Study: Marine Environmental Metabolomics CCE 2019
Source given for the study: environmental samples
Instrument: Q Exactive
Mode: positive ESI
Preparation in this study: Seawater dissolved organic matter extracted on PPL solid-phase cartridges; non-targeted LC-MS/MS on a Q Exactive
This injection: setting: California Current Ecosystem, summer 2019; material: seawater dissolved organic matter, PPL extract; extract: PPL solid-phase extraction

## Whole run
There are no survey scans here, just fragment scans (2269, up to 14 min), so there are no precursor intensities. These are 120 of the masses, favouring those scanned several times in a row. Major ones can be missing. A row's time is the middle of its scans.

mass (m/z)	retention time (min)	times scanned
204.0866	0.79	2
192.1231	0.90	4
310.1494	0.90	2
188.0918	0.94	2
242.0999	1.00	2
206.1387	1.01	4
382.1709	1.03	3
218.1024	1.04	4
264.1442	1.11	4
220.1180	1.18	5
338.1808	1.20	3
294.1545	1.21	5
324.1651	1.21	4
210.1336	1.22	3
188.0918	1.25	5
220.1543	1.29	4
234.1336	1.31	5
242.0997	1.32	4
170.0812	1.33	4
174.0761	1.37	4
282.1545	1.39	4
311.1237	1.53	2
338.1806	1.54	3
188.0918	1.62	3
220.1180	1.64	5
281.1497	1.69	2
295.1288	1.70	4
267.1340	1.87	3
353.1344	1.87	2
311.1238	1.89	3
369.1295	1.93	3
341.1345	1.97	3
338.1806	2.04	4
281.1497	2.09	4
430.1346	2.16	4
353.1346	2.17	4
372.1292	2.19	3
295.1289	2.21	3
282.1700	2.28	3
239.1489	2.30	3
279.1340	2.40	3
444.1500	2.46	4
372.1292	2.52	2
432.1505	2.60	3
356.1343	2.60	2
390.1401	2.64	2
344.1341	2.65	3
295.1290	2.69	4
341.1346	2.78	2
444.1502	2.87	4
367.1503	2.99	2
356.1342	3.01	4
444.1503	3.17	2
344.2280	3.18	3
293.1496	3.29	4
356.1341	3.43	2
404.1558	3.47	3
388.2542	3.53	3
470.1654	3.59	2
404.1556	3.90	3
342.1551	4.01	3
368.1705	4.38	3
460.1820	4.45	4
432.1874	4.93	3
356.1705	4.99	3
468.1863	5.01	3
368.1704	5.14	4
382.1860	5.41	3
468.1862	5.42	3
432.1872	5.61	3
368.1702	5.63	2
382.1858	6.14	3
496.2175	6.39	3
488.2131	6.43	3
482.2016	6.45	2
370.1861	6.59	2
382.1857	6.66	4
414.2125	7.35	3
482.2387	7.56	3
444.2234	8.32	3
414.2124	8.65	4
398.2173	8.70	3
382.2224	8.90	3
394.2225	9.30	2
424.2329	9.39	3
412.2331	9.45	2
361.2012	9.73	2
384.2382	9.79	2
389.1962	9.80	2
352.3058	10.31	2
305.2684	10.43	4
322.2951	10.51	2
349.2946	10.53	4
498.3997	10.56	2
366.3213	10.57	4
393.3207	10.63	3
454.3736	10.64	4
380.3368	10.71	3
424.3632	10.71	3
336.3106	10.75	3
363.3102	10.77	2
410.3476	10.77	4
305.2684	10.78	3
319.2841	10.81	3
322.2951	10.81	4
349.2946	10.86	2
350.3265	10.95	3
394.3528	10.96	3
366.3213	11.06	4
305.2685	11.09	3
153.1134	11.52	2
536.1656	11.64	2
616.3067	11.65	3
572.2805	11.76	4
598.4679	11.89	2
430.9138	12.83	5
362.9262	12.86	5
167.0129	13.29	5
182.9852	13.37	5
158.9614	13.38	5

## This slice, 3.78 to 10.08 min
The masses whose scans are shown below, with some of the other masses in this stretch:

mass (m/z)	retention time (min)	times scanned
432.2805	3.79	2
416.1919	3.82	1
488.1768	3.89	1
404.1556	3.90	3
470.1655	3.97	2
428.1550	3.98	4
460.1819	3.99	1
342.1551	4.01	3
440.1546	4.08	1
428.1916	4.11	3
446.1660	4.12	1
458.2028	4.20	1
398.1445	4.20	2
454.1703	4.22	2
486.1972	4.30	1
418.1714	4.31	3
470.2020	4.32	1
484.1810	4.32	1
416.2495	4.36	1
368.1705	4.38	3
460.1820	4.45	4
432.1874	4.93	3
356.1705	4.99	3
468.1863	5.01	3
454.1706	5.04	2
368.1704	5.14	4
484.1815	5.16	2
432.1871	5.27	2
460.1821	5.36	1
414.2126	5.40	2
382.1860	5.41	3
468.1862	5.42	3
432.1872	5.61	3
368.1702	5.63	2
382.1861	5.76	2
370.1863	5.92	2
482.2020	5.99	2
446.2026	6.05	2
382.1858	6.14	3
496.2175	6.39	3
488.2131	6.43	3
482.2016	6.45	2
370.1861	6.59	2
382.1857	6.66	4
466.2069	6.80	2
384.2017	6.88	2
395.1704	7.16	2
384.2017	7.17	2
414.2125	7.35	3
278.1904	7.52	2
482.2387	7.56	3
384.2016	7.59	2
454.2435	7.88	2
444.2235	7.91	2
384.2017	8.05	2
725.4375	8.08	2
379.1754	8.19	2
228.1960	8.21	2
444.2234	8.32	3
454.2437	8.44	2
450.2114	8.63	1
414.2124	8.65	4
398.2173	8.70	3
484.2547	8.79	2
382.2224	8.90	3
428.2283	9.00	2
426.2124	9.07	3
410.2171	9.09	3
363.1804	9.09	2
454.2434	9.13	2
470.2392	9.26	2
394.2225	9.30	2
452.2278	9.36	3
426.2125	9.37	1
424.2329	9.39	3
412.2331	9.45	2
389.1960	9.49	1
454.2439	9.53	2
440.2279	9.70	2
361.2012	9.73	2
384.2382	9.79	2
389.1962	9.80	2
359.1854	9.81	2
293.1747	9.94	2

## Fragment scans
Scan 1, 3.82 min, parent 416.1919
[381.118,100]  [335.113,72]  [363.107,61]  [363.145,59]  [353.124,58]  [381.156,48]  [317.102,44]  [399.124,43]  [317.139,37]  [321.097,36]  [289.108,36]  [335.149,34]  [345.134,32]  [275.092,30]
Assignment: Ion C19H30NO9+, likely [M+NH4]+ of C19H26O9; structure open. Estimated probability 0.96.
Peaks:
m/z 289.108 C16H17O5+
m/z 317.102 C17H17O6+
m/z 317.139 C18H21O5+
m/z 321.097 C16H17O7+
m/z 335.113 C17H19O7+
m/z 335.149 C18H23O6+
m/z 345.134 C19H21O6+
m/z 353.124 C17H21O8+
m/z 363.145 C19H23O7+ (loss of 2 H2O + NH3)
m/z 381.156 C19H25O8+ (loss of H2O + NH3)

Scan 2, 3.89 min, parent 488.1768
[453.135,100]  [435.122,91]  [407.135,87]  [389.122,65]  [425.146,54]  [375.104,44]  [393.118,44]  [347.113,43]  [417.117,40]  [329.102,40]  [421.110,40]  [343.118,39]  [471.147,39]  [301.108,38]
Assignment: Ion C21H30NO12+, likely [M+NH4]+ of C21H26O12; structure open.

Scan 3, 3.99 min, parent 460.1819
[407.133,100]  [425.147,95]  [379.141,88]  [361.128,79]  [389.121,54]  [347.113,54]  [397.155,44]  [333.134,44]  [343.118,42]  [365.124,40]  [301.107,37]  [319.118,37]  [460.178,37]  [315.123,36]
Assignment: Ion formula C20H30NO11+; adduct and structure open. Estimated probability 0.99.
Peaks:
m/z 315.123 C18H19O5+
m/z 319.118 C17H19O6+
m/z 333.134 C18H21O6+
m/z 343.118 C19H19O6+
m/z 347.113 C18H19O7+
m/z 361.128 C19H21O7+
m/z 365.124 C18H21O8+
m/z 379.141 C19H23O8+
m/z 425.147 C20H25O10+ (loss of H2O + NH3)
m/z 460.178 precursor

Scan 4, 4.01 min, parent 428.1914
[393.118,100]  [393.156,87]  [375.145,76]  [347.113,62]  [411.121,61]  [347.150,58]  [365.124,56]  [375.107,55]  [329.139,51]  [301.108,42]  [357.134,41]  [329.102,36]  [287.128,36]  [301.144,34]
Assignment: Ion C20H30NO9+, likely [M+NH4]+ of C20H26O9; structure open. Estimated probability 0.95.
Peaks:
m/z 287.128 C17H19O4+
m/z 301.108 C17H17O5+
m/z 301.144 C18H21O4+
m/z 329.102 C18H17O6+
m/z 329.139 C19H21O5+
m/z 347.113 C18H19O7+
m/z 347.150 C19H23O6+
m/z 357.134 C20H21O6+
m/z 365.124 C18H21O8+
m/z 375.145 C20H23O7+ (loss of 2 H2O + NH3)
m/z 393.156 C20H25O8+ (loss of H2O + NH3)

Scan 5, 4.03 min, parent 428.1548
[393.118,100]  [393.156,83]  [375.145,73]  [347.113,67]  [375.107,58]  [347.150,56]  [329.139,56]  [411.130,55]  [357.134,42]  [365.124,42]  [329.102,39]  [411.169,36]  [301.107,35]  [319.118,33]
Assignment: Ion C19H26NO10+, likely [M+NH4]+ of C19H22O10; structure open. Estimated probability 0.90.
Peaks:
m/z 301.107 C17H17O5+
m/z 319.118 C17H19O6+
m/z 329.102 C18H17O6+
m/z 347.113 C18H19O7+
m/z 365.124 C18H21O8+ (loss of CH5NO2)
m/z 411.130 C19H23O10+ (loss of NH3)

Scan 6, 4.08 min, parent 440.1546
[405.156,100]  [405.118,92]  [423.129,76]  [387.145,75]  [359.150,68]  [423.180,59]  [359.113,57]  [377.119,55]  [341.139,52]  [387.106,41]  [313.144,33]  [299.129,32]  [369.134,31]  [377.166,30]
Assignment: Ion formula probably C18H27NNaO10+. Another ion of the same compound would help confirm this.

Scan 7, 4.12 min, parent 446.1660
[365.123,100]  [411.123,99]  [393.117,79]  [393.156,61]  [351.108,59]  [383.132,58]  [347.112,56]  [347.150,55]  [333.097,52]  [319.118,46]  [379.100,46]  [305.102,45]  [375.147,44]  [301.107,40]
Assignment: Ion formula probably C19H28NO11+. Estimated probability 0.69.
Peaks:
m/z 301.107 C17H17O5+
m/z 305.102 C16H17O6+
m/z 319.118 C17H19O6+
m/z 351.108 C17H19O8+
m/z 365.123 C18H21O8+

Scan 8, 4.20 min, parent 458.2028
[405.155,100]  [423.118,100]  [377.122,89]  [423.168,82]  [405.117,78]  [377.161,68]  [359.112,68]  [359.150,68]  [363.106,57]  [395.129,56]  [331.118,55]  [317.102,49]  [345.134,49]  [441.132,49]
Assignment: Ion C21H32NO10+, likely [M+NH4]+ of C21H28O10; structure open.

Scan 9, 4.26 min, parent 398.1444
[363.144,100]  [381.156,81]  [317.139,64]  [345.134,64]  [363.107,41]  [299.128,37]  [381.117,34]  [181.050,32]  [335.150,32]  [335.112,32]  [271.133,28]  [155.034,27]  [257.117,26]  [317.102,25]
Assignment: Ion formula C18H24NO9+; adduct and structure open.

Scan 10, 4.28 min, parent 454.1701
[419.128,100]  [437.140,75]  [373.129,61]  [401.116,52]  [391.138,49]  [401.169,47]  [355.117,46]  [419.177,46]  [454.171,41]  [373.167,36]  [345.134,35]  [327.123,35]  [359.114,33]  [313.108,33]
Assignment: Ion formula probably C21H28NO10+. Another ion of the same compound would help confirm this. Estimated probability 0.88.
Peaks:
m/z 313.108 C18H17O5+
m/z 327.123 C19H19O5+
m/z 345.134 C19H21O6+
m/z 359.114 C19H19O7+
m/z 373.129 C20H21O7+
m/z 401.169 C18H27NO9+•
m/z 454.171 precursor

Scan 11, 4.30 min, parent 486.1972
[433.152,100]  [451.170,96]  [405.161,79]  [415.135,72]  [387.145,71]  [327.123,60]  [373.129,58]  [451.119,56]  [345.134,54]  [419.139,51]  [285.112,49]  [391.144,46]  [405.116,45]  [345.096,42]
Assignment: Ion C22H32NO11+, likely [M+NH4]+ of C22H28O11; structure open.

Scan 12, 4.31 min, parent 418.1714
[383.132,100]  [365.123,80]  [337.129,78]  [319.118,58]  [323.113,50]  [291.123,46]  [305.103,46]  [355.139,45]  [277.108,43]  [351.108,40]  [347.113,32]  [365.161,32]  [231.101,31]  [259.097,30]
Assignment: Ion C18H28NO10+, likely [M+NH4]+ of C18H24O10; structure open. Estimated probability 0.95.
Peaks:
m/z 259.097 C15H15O4+
m/z 277.108 C15H17O5+
m/z 291.123 C16H19O5+
m/z 305.103 C16H17O6+
m/z 319.118 C17H19O6+
m/z 323.113 C16H19O7+
m/z 337.129 C17H21O7+
m/z 347.113 C18H19O7+
m/z 351.108 C17H19O8+
m/z 355.139 C17H23O8+ (loss of CH5NO2)
m/z 365.123 C18H21O8+ (loss of 2 H2O + NH3)

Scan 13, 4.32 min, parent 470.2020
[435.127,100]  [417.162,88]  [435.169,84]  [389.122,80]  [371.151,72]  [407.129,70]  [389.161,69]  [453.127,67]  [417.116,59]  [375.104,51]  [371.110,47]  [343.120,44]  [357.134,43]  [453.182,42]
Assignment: Ion formula C22H32NO10+; adduct and structure open.

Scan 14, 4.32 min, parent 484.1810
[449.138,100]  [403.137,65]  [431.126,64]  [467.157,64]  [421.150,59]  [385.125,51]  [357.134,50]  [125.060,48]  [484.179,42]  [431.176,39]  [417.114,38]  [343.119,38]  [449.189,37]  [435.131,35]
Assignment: Ion formula probably C22H30NO11+. A better scan would help confirm this.

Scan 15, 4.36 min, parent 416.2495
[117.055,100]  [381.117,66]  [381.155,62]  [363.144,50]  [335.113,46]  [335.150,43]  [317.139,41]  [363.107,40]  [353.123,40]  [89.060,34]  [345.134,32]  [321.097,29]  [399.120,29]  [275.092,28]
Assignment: Ion C17H38NO10+, likely [M+NH4]+ of C17H34O10; structure open. Some main peaks are unassigned, so the spectrum may be mixed.

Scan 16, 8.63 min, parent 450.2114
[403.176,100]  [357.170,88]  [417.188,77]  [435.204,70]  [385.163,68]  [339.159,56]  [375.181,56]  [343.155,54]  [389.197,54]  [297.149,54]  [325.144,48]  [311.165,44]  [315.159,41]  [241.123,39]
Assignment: Reads as calcium adduct ion (CaC17H36N3O8+). Estimated probability 0.54.

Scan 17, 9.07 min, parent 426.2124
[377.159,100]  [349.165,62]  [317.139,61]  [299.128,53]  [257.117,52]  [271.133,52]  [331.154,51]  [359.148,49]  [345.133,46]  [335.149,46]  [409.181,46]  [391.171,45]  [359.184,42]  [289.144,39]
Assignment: Ion C21H32NO8+, likely [M+NH4]+ of C21H28O8; structure open. Estimated probability 0.98.
Peaks:
m/z 289.144 C17H21O4+
m/z 299.128 C18H19O4+
m/z 317.139 C18H21O5+
m/z 335.149 C18H23O6+ (loss of C3H9NO2)
m/z 349.165 C19H25O6+ (loss of C2H7NO2)

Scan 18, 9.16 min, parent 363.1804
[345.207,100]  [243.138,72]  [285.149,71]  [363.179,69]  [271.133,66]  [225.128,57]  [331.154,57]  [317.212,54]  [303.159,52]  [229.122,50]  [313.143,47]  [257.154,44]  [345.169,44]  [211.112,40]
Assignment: Losses from the precursor: CH4O to 331.154, C2H4O2 to 303.159. Formula: undetermined. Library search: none.

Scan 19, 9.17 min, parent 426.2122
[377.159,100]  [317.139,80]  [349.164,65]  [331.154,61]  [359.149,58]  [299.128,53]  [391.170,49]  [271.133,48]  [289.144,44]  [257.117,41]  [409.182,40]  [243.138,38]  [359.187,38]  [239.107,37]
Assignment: Ion C21H32NO8+, likely [M+NH4]+ of C21H28O8; structure open.

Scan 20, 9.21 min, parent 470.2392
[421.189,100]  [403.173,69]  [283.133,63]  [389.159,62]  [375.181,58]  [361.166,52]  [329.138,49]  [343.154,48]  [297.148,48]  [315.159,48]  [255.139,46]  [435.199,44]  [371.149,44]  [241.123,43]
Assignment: Ion C23H36NO9+, likely [M+NH4]+ of C23H32O9; structure open.

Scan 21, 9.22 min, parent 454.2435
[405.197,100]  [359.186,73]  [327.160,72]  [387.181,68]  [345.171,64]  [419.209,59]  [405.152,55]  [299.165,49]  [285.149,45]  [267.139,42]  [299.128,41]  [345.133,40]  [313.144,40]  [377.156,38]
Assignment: Ion C23H36NO8+, likely [M+NH4]+ of C23H32O8; structure open. Estimated probability 0.96.
Peaks:
m/z 327.160 C20H23O4+
m/z 345.171 C20H25O5+
m/z 359.186 C21H27O5+
m/z 387.181 C22H27O6+
m/z 419.209 C23H31O7+ (loss of H2O + NH3)

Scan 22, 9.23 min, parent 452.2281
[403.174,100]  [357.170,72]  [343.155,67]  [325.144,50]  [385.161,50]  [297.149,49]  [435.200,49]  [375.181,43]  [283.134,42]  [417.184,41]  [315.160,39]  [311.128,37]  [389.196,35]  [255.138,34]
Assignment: Ion C23H34NO8+, likely [M+NH4]+ of C23H30O8; structure open. Estimated probability 0.96.
Peaks:
m/z 315.160 C19H23O4+
m/z 325.144 C20H21O4+
m/z 343.155 C20H23O5+
m/z 357.170 C21H25O5+
m/z 375.181 C21H27O6+ (loss of C2H7NO2)
m/z 389.196 C22H29O6+ (loss of CH5NO2)

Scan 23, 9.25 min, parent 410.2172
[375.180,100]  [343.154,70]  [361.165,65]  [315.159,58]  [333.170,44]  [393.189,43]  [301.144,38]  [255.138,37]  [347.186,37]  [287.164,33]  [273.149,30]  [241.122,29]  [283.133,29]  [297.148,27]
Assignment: Ion C21H32NO7+, likely [M+NH4]+ of C21H28O7; structure open. Estimated probability 0.95.
Peaks:
m/z 273.149 C17H21O3+
m/z 283.133 C18H19O3+
m/z 287.164 C18H23O3+
m/z 301.144 C18H21O4+
m/z 315.159 C19H23O4+
m/z 333.170 C19H25O5+ (loss of C2H7NO2)
m/z 343.154 C20H23O5+
m/z 347.186 C20H27O5+ (loss of CH5NO2)
m/z 361.165 C20H25O6+

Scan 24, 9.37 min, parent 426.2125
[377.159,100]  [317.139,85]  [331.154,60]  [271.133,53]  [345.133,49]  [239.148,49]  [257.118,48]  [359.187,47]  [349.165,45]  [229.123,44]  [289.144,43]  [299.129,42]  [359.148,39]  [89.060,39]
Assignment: Ion C21H32NO8+, likely [M+NH4]+ of C21H28O8; structure open. Estimated probability 0.97.
Peaks:
m/z 89.060 C4H9O2+
m/z 229.123 C15H17O2+
m/z 289.144 C17H21O4+
m/z 299.129 C18H19O4+
m/z 317.139 C18H21O5+
m/z 331.154 C19H23O5+
m/z 345.133 C19H21O6+
m/z 349.165 C19H25O6+ (loss of C2H7NO2)

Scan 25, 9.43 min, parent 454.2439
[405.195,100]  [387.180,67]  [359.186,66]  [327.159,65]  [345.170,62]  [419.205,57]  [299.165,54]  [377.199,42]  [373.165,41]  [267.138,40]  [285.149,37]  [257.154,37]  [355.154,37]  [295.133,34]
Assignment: Ion C23H36NO8+, likely [M+NH4]+ of C23H32O8; structure open. Estimated probability 0.94.
Peaks:
m/z 257.154 C17H21O2+
m/z 327.159 C20H23O4+
m/z 345.170 C20H25O5+
m/z 355.154 C21H23O5+
m/z 359.186 C21H27O5+
m/z 373.165 C21H25O6+
m/z 387.180 C22H27O6+

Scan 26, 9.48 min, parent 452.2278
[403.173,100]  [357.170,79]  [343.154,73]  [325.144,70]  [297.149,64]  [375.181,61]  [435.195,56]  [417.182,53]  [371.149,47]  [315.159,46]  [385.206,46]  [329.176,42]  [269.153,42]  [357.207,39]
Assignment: Ion C23H34NO8+, likely [M+NH4]+ of C23H30O8; structure open. Estimated probability 0.98. Class: Prenol lipids.
Peaks:
m/z 315.159 C19H23O4+
m/z 325.144 C20H21O4+
m/z 329.176 C20H25O4+
m/z 343.154 C20H23O5+
m/z 357.170 C21H25O5+
m/z 357.207 C22H29O4+ (loss of CH5NO4)
m/z 371.149 C21H23O6+
m/z 375.181 C21H27O6+ (loss of C2H7NO2)

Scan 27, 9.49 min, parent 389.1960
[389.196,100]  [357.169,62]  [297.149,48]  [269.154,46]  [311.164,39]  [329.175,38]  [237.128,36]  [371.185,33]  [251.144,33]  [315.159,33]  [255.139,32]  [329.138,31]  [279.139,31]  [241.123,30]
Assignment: Ion formula C22H29O6+; adduct and structure open. Estimated probability 1.00.
Peaks:
m/z 237.128 C17H17O+
m/z 241.123 C16H17O2+
m/z 251.144 C18H19O+
m/z 255.139 C17H19O2+
m/z 279.139 C19H19O2+
m/z 297.149 C19H21O3+ (loss of C3H8O3)
m/z 329.175 C20H25O4+ (loss of C2H4O2)
m/z 389.196 precursor

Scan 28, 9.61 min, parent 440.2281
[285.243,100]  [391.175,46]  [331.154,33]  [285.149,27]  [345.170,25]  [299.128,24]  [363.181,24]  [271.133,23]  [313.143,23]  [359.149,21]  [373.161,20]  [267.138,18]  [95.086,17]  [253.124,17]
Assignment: Ion C22H34NO8+, likely [M+NH4]+ of C22H30O8; structure open.

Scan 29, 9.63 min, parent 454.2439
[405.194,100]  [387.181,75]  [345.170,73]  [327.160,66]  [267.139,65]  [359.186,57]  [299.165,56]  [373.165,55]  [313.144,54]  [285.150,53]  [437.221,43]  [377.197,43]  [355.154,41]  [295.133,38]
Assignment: Ion C23H36NO8+, likely [M+NH4]+ of C23H32O8; structure open. Estimated probability 0.96.
Peaks:
m/z 327.160 C20H23O4+
m/z 345.170 C20H25O5+
m/z 355.154 C21H23O5+
m/z 359.186 C21H27O5+
m/z 373.165 C21H25O6+
m/z 377.197 C21H29O6+ (loss of C2H7NO2)
m/z 387.181 C22H27O6+

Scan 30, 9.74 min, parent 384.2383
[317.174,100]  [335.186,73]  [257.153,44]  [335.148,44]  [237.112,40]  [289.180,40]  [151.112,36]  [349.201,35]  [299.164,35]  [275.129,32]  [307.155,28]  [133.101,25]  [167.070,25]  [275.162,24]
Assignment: Ion C20H34NO6+, likely [M+NH4]+ of C20H30O6; structure open. Estimated probability 0.98.
Peaks:
m/z 133.101 C10H13+
m/z 151.112 C10H15O+
m/z 167.070 C9H11O3+
m/z 289.180 C18H25O3+
m/z 307.155 C17H23O5+
m/z 335.186 C19H27O5+
m/z 349.201 C20H29O5+ (loss of H2O + NH3)

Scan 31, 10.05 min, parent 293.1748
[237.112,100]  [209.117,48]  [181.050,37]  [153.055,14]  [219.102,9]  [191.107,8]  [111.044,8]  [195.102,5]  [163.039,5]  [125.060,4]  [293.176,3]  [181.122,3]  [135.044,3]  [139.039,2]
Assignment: Ion C17H25O4+, likely [M+H]+ of C17H24O4; structure open. Estimated probability 0.84.
Peaks:
m/z 111.044 C6H7O2+
m/z 153.055 C8H9O3+
m/z 163.039 C9H7O3+
m/z 181.050 C9H9O4+
m/z 191.107 C12H15O2+
m/z 195.102 C11H15O3+ (loss of C6H10O)
m/z 209.117 C12H17O3+ (loss of C5H8O)
m/z 219.102 C13H15O3+ (loss of C4H10O)
m/z 237.112 C13H17O4+ (loss of C4H8)
m/z 293.176 precursor

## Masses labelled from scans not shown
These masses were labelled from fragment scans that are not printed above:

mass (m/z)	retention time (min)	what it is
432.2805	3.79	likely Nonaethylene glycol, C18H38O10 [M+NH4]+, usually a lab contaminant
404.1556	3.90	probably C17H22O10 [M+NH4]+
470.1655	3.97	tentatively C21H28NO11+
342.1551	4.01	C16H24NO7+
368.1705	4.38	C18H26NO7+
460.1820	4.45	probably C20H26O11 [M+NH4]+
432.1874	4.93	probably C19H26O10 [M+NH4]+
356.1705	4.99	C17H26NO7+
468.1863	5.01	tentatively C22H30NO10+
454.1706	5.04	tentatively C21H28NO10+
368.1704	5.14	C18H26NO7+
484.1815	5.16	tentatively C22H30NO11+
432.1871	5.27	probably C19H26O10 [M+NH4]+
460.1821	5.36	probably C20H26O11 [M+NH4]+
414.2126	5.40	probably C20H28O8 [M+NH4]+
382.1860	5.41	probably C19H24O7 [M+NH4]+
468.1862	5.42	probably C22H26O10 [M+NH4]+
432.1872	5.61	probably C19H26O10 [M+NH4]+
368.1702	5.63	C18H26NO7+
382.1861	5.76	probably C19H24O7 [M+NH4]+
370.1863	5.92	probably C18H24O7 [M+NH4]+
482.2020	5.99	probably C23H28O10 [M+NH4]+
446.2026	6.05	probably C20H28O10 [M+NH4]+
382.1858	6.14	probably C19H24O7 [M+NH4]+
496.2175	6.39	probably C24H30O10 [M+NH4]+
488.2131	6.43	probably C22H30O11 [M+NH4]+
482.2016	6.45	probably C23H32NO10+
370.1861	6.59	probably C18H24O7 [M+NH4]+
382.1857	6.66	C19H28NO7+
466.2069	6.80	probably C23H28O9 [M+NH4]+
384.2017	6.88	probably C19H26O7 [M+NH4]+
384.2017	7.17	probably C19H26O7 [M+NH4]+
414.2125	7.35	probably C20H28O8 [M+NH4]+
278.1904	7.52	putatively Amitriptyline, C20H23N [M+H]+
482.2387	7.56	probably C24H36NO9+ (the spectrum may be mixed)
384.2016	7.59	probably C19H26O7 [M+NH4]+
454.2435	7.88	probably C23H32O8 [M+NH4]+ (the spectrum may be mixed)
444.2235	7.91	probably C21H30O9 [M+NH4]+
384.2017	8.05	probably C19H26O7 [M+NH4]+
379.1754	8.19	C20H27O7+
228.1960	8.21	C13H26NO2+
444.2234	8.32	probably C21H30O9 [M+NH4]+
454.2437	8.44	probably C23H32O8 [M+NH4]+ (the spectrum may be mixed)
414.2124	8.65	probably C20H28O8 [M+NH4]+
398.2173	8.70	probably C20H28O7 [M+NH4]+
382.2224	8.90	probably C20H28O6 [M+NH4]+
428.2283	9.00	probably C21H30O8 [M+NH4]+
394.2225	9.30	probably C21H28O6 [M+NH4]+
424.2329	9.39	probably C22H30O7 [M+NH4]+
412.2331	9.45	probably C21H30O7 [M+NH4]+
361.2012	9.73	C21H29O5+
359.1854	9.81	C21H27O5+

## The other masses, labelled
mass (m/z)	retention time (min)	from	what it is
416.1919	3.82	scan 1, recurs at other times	probably C19H26O9 [M+NH4]+ (perhaps background, or a peak's tail)
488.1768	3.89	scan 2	probably C21H26O12 [M+NH4]+
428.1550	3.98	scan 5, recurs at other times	probably C19H22O10 [M+NH4]+ (perhaps background, or a peak's tail)
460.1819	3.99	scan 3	C20H30NO11+
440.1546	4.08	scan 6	tentatively C18H27NNaO10+
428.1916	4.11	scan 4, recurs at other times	probably C20H26O9 [M+NH4]+ (perhaps background, or a peak's tail)
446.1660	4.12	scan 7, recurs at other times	tentatively C19H28NO11+ (perhaps background, or a peak's tail)
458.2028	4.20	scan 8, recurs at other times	probably C21H28O10 [M+NH4]+ (perhaps background, or a peak's tail)
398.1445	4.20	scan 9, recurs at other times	probably C18H24NO9+ (perhaps background, or a peak's tail)
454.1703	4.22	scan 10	tentatively C21H28NO10+
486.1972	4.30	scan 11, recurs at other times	probably C22H28O11 [M+NH4]+ (perhaps background, or a peak's tail)
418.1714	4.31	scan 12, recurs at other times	probably C18H24O10 [M+NH4]+ (perhaps background, or a peak's tail)
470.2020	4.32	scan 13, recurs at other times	probably C22H32NO10+ (perhaps background, or a peak's tail)
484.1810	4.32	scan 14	tentatively C22H30NO11+
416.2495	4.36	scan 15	probably C17H34O10 [M+NH4]+ (the spectrum may be mixed)
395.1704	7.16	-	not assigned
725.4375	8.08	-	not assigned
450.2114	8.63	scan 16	probably a calcium adduct ion
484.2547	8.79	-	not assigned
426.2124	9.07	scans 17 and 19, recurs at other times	probably C21H28O8 [M+NH4]+ (perhaps background, or a peak's tail)
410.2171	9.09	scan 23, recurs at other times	probably C21H28O7 [M+NH4]+ (perhaps background, or a peak's tail)
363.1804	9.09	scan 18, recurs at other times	not assigned (perhaps background, or a peak's tail)
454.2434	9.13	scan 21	probably C23H32O8 [M+NH4]+
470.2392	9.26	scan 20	probably C23H32O9 [M+NH4]+
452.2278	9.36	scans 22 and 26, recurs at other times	probably C23H30O8 [M+NH4]+ (perhaps background, or a peak's tail)
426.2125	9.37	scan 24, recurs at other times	probably C21H28O8 [M+NH4]+ (perhaps background, or a peak's tail)
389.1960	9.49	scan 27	C22H29O6+
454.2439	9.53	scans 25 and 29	probably C23H32O8 [M+NH4]+
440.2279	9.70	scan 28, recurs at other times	probably C22H30O8 [M+NH4]+ (perhaps background, or a peak's tail)
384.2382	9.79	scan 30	probably C20H30O6 [M+NH4]+
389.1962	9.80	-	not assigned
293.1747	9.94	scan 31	probably C17H24O4 [M+H]+